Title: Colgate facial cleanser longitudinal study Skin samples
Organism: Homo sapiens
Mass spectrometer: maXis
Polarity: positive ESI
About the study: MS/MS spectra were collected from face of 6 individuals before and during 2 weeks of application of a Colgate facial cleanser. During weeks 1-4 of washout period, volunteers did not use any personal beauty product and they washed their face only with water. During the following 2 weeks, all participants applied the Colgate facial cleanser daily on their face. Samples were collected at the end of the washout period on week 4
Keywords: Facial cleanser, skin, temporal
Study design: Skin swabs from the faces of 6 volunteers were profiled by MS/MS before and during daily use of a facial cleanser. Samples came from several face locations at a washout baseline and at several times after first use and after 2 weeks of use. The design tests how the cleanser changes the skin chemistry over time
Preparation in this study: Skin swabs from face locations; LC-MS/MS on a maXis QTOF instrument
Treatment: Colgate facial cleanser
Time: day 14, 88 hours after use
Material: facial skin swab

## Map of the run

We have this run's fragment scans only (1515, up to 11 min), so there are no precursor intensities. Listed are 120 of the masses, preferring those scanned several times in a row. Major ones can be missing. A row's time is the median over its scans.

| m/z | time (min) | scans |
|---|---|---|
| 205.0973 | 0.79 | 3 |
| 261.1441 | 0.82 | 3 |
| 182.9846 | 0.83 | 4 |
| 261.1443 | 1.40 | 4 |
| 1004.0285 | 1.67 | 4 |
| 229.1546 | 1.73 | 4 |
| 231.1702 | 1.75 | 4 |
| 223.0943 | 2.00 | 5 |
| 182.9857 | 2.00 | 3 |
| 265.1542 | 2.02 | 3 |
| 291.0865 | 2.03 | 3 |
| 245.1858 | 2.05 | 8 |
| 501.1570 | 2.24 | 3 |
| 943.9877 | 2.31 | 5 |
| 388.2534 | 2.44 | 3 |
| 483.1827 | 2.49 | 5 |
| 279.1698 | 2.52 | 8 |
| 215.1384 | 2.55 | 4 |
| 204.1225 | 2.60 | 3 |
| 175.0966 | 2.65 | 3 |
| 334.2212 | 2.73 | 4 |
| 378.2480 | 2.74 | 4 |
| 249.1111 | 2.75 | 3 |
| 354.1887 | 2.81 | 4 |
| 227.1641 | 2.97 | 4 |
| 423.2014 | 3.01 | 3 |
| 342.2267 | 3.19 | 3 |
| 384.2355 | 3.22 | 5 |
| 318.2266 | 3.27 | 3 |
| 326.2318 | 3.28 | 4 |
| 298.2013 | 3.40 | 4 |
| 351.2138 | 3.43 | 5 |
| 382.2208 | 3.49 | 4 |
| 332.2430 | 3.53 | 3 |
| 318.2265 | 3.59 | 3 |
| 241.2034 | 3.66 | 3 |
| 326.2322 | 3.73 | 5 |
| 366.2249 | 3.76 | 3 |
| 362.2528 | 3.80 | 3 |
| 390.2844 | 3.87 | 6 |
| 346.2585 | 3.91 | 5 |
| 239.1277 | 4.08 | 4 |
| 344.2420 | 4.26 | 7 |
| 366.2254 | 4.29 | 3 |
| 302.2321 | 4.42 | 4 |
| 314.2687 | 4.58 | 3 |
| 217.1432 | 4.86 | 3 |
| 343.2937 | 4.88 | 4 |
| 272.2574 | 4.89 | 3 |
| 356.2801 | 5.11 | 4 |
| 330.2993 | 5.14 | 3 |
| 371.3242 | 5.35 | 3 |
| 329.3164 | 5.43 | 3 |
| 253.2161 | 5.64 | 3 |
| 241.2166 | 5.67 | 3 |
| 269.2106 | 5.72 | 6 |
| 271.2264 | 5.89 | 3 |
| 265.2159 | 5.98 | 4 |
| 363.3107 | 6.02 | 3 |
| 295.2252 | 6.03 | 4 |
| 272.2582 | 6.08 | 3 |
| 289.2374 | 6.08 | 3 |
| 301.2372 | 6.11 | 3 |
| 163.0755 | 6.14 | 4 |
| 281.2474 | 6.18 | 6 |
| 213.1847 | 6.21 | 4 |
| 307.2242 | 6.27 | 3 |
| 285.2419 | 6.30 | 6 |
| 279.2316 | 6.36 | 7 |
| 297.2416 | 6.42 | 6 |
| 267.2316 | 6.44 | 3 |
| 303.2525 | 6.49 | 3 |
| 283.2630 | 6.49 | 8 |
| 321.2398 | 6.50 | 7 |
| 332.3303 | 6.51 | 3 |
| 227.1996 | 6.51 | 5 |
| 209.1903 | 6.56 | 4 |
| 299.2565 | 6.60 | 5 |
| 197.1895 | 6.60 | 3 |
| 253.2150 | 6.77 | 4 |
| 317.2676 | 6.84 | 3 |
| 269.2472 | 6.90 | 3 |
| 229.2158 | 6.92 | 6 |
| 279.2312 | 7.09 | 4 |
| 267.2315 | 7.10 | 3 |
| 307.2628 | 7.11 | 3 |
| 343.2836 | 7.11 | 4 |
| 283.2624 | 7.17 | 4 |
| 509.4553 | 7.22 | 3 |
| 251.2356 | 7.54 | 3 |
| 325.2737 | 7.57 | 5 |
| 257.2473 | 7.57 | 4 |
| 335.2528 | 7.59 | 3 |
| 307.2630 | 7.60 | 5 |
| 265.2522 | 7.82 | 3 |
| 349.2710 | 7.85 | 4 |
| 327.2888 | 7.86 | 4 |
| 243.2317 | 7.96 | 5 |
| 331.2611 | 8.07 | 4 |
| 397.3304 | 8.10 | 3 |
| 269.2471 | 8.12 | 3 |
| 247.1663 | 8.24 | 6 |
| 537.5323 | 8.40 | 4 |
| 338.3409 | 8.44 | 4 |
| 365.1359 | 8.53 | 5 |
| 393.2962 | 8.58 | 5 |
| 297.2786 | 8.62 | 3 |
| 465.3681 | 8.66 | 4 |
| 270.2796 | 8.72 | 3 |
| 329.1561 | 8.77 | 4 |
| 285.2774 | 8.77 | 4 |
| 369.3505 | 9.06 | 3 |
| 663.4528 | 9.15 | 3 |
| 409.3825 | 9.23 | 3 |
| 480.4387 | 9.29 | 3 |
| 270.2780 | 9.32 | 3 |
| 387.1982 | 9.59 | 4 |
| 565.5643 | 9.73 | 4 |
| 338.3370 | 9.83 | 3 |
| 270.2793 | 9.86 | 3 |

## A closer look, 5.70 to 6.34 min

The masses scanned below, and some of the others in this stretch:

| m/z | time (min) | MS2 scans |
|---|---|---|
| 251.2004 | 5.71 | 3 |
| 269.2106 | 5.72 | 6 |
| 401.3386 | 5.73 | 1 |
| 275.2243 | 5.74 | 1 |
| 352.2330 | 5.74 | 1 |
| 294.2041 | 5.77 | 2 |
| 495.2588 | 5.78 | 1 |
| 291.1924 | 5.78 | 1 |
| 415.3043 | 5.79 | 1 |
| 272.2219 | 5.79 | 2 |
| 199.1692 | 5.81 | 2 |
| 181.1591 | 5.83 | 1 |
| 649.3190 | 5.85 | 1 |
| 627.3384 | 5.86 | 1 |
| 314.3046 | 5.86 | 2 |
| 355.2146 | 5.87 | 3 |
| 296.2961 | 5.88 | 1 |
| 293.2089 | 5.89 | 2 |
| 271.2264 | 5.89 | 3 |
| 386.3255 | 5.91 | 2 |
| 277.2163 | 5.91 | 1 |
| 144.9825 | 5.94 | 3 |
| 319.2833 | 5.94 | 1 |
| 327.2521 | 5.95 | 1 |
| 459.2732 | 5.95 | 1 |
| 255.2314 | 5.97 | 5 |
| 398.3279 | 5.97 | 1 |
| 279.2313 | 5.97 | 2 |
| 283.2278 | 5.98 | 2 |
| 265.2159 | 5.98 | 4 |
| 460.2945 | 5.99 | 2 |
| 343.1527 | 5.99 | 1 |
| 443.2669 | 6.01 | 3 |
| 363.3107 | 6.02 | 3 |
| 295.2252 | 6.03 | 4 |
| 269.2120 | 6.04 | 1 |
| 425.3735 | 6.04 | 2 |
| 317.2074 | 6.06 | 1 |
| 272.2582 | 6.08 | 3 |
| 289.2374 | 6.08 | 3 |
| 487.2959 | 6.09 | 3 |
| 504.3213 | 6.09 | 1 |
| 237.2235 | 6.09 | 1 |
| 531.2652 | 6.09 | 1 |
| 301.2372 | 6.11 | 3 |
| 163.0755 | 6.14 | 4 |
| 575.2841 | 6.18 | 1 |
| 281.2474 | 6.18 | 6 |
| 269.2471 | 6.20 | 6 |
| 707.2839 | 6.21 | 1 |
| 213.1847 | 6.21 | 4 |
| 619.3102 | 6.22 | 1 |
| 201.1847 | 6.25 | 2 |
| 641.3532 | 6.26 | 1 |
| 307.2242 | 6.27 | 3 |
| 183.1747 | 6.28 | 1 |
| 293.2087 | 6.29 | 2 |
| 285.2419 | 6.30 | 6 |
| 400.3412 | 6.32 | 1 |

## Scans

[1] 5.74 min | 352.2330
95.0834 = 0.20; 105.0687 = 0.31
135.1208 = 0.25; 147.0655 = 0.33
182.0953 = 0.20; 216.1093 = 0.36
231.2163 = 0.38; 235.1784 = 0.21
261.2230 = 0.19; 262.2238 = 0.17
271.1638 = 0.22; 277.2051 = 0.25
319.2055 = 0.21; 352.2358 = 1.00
No confident formula. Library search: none.

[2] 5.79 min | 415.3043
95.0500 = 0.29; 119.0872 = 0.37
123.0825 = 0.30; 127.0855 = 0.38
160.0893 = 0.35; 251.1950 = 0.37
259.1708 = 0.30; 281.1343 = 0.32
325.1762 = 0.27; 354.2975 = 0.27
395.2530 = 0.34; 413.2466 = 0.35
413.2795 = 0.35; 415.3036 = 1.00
Best ion formula, uncertain: C21H44NaO6+. This ion alone may not settle the call. Much of the strong signal is not assigned to this ion.

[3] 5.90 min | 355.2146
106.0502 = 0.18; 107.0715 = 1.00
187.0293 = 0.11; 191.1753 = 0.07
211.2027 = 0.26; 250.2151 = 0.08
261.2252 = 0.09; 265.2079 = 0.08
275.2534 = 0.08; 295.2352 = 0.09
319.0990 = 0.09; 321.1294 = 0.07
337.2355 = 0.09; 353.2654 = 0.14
Best ion formula, uncertain: C16H35O6S+. A better scan would help confirm this.

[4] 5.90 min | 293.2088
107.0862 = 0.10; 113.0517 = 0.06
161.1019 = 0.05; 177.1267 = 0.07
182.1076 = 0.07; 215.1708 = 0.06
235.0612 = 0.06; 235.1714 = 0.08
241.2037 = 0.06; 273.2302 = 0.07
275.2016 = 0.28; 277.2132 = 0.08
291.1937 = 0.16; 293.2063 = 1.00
Tentative formulas, best first: C18H29O3+, score 0.82. If C18H29O3+: fragment formulas: 275.2016 C18H27O2+, 177.1267 C12H17O+, 107.0862 C8H11+. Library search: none.

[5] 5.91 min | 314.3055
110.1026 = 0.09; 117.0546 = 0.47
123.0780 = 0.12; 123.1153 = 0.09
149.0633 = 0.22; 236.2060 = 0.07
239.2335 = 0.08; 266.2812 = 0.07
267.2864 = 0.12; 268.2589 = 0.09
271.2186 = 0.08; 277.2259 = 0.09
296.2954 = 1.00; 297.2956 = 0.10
C19H40NO2+; most likely C19H39NO2 as [M+H]+. No structure assigned. (p = 0.75).
Peak formulas, by exact mass: 123.1153: C9H15+; 296.2954: C19H38NO+ loss of H2O
Chance of each structure for C19H39NO2 [M+H]+: 2-(methylamino)octadec-4-ene-1,3-diol, CCCCCCCCCCCCCC=CC(O)C(CO)NC: 0.12; 12-hydroxy-N-methyloctadecanamide, CCCCCCC(O)CCCCCCCCCCC(=O)NC: 0.04; 3-hydroxy-N-methyloctadecanamide, CCCCCCCCCCCCCCCC(O)CC(=O)NC: 0.04; 2-amino-5-hydroxy-2-methyloctadecan-3-one, CCCCCCCCCCCCCC(O)CC(=O)C(C)(C)N: 0.03; other: 0.77

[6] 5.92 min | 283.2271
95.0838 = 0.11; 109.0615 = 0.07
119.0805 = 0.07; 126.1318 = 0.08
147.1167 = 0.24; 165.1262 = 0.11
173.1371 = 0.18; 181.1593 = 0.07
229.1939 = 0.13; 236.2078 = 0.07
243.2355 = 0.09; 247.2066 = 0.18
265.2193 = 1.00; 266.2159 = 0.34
Best ion formula, uncertain: C17H31O3+.

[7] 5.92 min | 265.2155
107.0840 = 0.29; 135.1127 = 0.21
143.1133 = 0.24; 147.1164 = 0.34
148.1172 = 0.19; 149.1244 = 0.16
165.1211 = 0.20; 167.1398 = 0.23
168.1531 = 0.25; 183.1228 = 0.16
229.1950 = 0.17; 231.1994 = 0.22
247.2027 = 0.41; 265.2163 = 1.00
Ion formula C17H29O2+; adduct and structure open. Much of the strong signal is not assigned to this ion.

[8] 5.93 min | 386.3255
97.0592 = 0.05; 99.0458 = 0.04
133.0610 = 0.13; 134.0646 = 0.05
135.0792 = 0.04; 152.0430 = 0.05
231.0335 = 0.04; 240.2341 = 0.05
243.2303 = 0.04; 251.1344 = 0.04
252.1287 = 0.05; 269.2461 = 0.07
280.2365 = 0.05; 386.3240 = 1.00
Best ion formula, uncertain: C22H44NO4+. A better scan would help confirm this.

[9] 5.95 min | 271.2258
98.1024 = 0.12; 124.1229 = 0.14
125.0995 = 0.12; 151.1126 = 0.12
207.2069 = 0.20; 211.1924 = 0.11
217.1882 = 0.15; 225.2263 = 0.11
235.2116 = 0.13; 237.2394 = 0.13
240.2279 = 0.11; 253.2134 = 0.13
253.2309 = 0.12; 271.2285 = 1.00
Best ion formula, uncertain: C16H31O3+. Much of the strong signal is not assigned to this ion.

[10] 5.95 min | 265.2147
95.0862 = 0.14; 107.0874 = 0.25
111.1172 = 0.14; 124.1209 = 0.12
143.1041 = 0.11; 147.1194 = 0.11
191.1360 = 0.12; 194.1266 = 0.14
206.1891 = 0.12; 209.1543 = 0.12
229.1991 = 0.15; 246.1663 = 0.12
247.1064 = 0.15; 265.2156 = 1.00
Best ion formula, uncertain: C17H29O2+. A better scan would help confirm this.

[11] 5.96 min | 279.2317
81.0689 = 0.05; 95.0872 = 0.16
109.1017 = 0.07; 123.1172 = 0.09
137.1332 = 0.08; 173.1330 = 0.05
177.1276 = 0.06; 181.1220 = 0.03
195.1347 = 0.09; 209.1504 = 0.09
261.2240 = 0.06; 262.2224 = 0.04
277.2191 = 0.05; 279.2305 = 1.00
Ion formula C18H31O2+; adduct and structure open.

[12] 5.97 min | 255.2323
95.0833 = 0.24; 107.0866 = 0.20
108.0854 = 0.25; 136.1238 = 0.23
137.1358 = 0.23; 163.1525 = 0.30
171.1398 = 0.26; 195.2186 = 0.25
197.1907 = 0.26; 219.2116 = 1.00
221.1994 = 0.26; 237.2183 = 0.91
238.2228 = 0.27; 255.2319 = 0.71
Best ion formula, uncertain: C16H31O2+. Much of the strong signal is not assigned to this ion.

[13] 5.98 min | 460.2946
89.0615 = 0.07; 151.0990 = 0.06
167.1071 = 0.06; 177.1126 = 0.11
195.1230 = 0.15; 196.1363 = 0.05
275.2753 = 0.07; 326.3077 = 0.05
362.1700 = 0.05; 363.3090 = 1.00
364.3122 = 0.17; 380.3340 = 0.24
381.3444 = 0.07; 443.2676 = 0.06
[M+NH4]+ of C20H42O8S; a weak lead is CCCCCCCCCCCCOCCOCCOCCOCCOS(=O)(=O)O or something close to it. (p = 0.60).
Peak formulas, by exact mass: 167.1071: C10H15O2+; 177.1126: C8H17O4+; 195.1230: C8H19O5+; 363.3090: C20H43O5+ loss of H3NO3S; 443.2676: C20H43O8S+ loss of NH3

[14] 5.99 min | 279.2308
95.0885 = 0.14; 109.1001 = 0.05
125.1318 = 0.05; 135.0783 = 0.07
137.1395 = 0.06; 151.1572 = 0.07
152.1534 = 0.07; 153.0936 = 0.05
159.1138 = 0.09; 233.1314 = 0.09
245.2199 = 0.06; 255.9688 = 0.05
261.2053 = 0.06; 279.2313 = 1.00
Best ion formula, uncertain: C18H31O2+.

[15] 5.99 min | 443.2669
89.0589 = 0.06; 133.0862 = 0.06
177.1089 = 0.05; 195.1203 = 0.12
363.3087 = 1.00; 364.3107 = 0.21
Comes out with scan 13, and together they fit one molecule, C20H42O8S, as [M+NH4]+ there and [M+H]+ here. Likely CCCCCCCCCCCCOCCOCCOCCOCCOS(=O)(=O)O or a close isomer (C20H42O8S, [M+H]+). (p = 0.75).
Peak formulas, by exact mass: 89.0589: C4H9O2+; 133.0862: C6H13O3+; 195.1203: C12H19S+; 363.3087: C20H43O5+ loss of SO3

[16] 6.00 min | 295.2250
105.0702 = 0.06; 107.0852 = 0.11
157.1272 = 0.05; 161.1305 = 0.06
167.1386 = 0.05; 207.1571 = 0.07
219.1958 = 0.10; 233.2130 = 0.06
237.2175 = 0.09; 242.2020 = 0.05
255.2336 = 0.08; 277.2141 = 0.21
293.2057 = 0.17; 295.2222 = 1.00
Losses from the precursor: H2O to 277.2141. Low-mass fragments fit 107.0852 C8H11+, 105.0702 C8H9+. No confident formula. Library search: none.

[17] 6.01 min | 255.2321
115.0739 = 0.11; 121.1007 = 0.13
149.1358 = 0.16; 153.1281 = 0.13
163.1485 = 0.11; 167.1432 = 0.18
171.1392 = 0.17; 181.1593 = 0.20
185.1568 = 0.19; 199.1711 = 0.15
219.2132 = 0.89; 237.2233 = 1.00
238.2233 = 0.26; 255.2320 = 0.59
Ion formula C16H31O2+; adduct and structure open.

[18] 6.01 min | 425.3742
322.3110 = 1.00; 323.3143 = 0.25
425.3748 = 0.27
[M+H]+ of C25H48N2O3; a weak lead is CCCCCCCCC=CCCCCCCCC(=O)NCCC[N+](C)(C)CC(=O)[O-] or something close to it. (p = 0.69).
Peak formulas, by exact mass: 322.3110: C21H40NO+ loss of C4H9NO2; 425.3748: precursor

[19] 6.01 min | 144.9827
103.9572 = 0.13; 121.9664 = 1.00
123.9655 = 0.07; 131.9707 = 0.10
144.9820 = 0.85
Best ion formula, uncertain: C5H2N2NaS+. A better scan would help confirm this. Much of the strong signal is not assigned to this ion.

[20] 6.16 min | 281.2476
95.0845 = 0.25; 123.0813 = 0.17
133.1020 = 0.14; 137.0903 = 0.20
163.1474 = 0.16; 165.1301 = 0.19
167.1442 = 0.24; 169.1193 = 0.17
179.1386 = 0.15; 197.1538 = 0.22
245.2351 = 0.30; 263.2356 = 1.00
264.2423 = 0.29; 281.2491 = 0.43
Ion formula C18H33O2+; adduct and structure open. (p = 0.99).
Peak formulas, by exact mass: 95.0845: C7H11+ loss of C11H22O2; 123.0813: C8H11O+ loss of C10H22O; 133.1020: C10H13+; 163.1474: C12H19+ loss of C6H14O2; 197.1538: C12H21O2+ loss of C6H12; 263.2356: C18H31O+ loss of H2O; 281.2491: precursor

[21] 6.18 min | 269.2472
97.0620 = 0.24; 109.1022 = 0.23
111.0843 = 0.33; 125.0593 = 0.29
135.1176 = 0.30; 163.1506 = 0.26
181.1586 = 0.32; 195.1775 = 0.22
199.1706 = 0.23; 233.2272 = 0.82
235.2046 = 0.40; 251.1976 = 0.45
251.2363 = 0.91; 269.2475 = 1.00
Tentatively the lipid FA 17:1 (C17H32O2, [M+H]+).

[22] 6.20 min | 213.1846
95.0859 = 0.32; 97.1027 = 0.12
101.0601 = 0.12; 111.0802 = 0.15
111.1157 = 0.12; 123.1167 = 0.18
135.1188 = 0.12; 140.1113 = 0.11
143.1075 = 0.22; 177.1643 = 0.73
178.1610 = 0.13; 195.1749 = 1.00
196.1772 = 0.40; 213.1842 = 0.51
Ion formula C13H25O2+; adduct and structure open. May be an in-source fragment. (p = 0.92).
Peak formulas, by exact mass: 95.0859: C7H11+ loss of C6H14O2; 101.0601: C5H9O2+ loss of C8H16; 111.0802: C7H11O+ loss of C6H14O; 111.1157: C8H15+ loss of C5H10O2; 123.1167: C9H15+ loss of C4H10O2; 143.1075: C8H15O2+ loss of C5H10; 177.1643: C13H21+ loss of 2 H2O; 195.1749: C13H23O+ loss of H2O; 213.1842: precursor

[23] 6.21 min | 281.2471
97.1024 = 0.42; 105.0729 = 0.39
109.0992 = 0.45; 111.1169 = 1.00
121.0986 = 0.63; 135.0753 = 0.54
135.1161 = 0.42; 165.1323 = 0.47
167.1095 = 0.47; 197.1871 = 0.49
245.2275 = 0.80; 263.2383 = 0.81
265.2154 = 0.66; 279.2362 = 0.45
Losses from the precursor: H2O to 263.2383, 2 H2O to 245.2275. Tentative formulas, best first: C18H33O2+, score 0.85. If C18H33O2+: peaks explained: 265.2154 C17H29O2+, 263.2383 C18H31O+, 245.2275 C18H29+, 135.1161 C10H15+, 111.1169 C8H15+, 97.1024 C7H13+. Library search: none.

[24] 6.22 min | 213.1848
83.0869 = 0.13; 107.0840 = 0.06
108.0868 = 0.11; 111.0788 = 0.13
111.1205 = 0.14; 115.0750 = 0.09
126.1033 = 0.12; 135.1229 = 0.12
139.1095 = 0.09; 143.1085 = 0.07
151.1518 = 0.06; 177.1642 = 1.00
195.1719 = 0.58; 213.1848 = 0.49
Ion formula C13H25O2+; adduct and structure open. A better scan would help confirm this.

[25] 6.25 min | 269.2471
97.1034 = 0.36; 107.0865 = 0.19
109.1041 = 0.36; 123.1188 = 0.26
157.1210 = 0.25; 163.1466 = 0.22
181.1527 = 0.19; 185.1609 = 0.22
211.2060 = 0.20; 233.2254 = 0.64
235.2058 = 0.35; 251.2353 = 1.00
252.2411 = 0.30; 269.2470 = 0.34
Ion formula C17H33O2+; adduct and structure open. Much of the strong signal is not assigned to this ion.

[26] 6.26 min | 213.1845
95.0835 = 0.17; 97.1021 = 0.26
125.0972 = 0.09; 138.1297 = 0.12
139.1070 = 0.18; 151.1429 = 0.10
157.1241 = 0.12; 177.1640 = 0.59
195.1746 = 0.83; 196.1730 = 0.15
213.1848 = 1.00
C13H25O2+; most likely C13H24O2 as [M+H]+. No structure assigned. (p = 0.80). Likely class: Lactones.
Peak formulas, by exact mass: 97.1021: C7H13+ loss of C6H12O2; 125.0972: C8H13O+ loss of C5H12O; 177.1640: C13H21+ loss of 2 H2O; 195.1746: C13H23O+ loss of H2O; 213.1848: precursor
Chance of each structure for C13H24O2 [M+H]+: delta-Tridecalactone, CCCCCCCCC1CCCC(=O)O1: 0.06; 8-hexyloxocan-2-one, CCCCCCC1CCCCCC(=O)O1: 0.05; 5-nonyloxolan-2-one, CCCCCCCCCC1CCC(=O)O1: 0.04; 6-hexyl-5,5-dimethyloxan-2-one, CCCCCCC1OC(=O)CCC1(C)C: 0.03; other: 0.82

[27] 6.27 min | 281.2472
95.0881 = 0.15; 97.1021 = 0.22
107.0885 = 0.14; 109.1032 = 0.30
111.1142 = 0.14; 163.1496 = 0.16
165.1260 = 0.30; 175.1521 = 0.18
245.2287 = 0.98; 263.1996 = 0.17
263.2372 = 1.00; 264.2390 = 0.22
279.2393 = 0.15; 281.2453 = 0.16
Ion formula C18H33O2+; adduct and structure open.

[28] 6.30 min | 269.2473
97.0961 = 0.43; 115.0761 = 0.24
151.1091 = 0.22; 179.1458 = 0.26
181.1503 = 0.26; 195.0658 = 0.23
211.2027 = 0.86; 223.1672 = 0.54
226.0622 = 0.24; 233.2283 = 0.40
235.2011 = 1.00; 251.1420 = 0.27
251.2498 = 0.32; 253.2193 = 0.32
Best ion formula, uncertain: C17H33O2+. Much of the strong signal is not assigned to this ion.

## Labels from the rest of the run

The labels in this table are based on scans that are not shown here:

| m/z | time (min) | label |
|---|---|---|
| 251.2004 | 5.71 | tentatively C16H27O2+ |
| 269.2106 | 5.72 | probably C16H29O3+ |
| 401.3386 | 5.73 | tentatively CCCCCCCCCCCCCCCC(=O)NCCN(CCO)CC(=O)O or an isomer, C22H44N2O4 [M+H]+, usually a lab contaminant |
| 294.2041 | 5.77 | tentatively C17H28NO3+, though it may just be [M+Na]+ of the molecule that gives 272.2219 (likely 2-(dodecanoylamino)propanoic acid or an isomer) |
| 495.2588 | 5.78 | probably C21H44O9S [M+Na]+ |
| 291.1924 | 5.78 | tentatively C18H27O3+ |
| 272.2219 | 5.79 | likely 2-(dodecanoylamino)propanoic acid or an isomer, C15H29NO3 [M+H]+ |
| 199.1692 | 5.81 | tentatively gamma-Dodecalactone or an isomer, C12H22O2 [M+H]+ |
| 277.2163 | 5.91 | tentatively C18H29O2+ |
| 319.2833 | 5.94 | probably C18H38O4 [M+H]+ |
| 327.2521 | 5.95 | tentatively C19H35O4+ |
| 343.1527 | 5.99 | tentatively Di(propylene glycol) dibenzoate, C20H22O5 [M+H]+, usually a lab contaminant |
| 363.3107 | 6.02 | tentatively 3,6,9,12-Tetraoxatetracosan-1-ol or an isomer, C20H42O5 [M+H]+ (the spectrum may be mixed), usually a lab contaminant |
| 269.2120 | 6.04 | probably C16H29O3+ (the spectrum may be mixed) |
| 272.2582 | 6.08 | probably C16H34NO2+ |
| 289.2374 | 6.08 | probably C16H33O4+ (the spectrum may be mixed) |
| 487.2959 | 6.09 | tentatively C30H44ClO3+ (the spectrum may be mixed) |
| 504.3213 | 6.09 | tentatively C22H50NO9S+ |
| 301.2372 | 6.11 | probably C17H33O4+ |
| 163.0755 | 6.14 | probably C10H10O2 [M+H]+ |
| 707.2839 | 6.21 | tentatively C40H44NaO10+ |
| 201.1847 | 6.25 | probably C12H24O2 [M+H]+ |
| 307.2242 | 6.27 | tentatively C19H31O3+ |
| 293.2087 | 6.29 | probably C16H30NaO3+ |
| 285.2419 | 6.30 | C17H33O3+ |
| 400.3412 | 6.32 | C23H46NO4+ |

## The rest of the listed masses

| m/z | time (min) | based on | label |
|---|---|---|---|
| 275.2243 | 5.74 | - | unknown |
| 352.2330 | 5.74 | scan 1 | unknown |
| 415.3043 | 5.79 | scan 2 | tentatively C21H44NaO6+ (the spectrum may be mixed) |
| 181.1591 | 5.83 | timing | probably [M+H-H2O]+ of the molecule that gives 199.1692 (tentatively gamma-Dodecalactone or an isomer) |
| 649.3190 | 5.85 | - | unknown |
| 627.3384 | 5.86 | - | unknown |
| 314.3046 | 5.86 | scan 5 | probably C19H39NO2 [M+H]+ |
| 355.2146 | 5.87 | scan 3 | tentatively C16H35O6S+ |
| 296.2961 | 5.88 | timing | probably [M+H-H2O]+ of the molecule that gives 314.3046 (C19H39NO2) |
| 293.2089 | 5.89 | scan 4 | unknown |
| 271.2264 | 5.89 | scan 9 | tentatively C16H31O3+ (the spectrum may be mixed) |
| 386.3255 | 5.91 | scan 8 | tentatively C22H44NO4+ |
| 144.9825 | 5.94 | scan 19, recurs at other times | tentatively C5H2N2NaS+ (the spectrum may be mixed) (perhaps background, or a peak's tail) |
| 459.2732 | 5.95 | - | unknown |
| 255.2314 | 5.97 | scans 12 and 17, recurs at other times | tentatively C16H31O2+ (the spectrum may be mixed) (perhaps background, or a peak's tail) |
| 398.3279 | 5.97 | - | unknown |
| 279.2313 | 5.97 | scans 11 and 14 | probably C18H31O2+ |
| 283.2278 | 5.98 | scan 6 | tentatively C17H31O3+ |
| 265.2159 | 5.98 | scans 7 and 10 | probably C17H29O2+ (the spectrum may be mixed) |
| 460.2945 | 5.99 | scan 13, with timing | probably [M+NH4]+ of the molecule that gives 443.2669 (likely CCCCCCCCCCCCOCCOCCOCCOCCOS(=O)(=O)O or an isomer), usually a lab contaminant |
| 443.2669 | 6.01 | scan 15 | likely CCCCCCCCCCCCOCCOCCOCCOCCOS(=O)(=O)O or an isomer, C20H42O8S [M+H]+, usually a lab contaminant |
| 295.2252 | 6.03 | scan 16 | unknown |
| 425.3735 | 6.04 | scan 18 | tentatively CCCCCCCCC=CCCCCCCCC(=O)NCCC[N+](C)(C)CC(=O)[O-] or an isomer, C25H48N2O3 [M+H]+, usually a lab contaminant |
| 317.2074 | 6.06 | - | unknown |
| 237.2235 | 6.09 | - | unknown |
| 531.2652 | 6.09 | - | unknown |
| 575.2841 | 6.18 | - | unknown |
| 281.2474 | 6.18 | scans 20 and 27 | C18H33O2+ |
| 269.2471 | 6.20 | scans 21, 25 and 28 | tentatively FA 17:1, C17H32O2 [M+H]+ |
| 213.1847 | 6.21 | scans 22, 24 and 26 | probably C13H24O2 [M+H]+ |
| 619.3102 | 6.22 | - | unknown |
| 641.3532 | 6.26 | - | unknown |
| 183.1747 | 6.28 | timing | probably [M+H-H2O]+ of the molecule that gives 201.1847 (C12H24O2) |

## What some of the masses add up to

- At 5.81 min, 2 masses probably come from one molecule, tentatively gamma-Dodecalactone or an isomer (C12H22O2): 199.1692 [M+H]+ and 181.1591 [M+H-H2O]+.
- At 5.86 min, 2 masses probably come from one molecule, C19H39NO2: 314.3046 [M+H]+ and 296.2961 [M+H-H2O]+.
- At 6.01 min, 2 masses probably come from one molecule, likely CCCCCCCCCCCCOCCOCCOCCOCCOS(=O)(=O)O or an isomer (C20H42O8S), usually a lab contaminant: 443.2669 [M+H]+ and 460.2945 [M+NH4]+.
- At 6.25 min, 2 masses probably come from one molecule, C12H24O2: 201.1847 [M+H]+ and 183.1747 [M+H-H2O]+.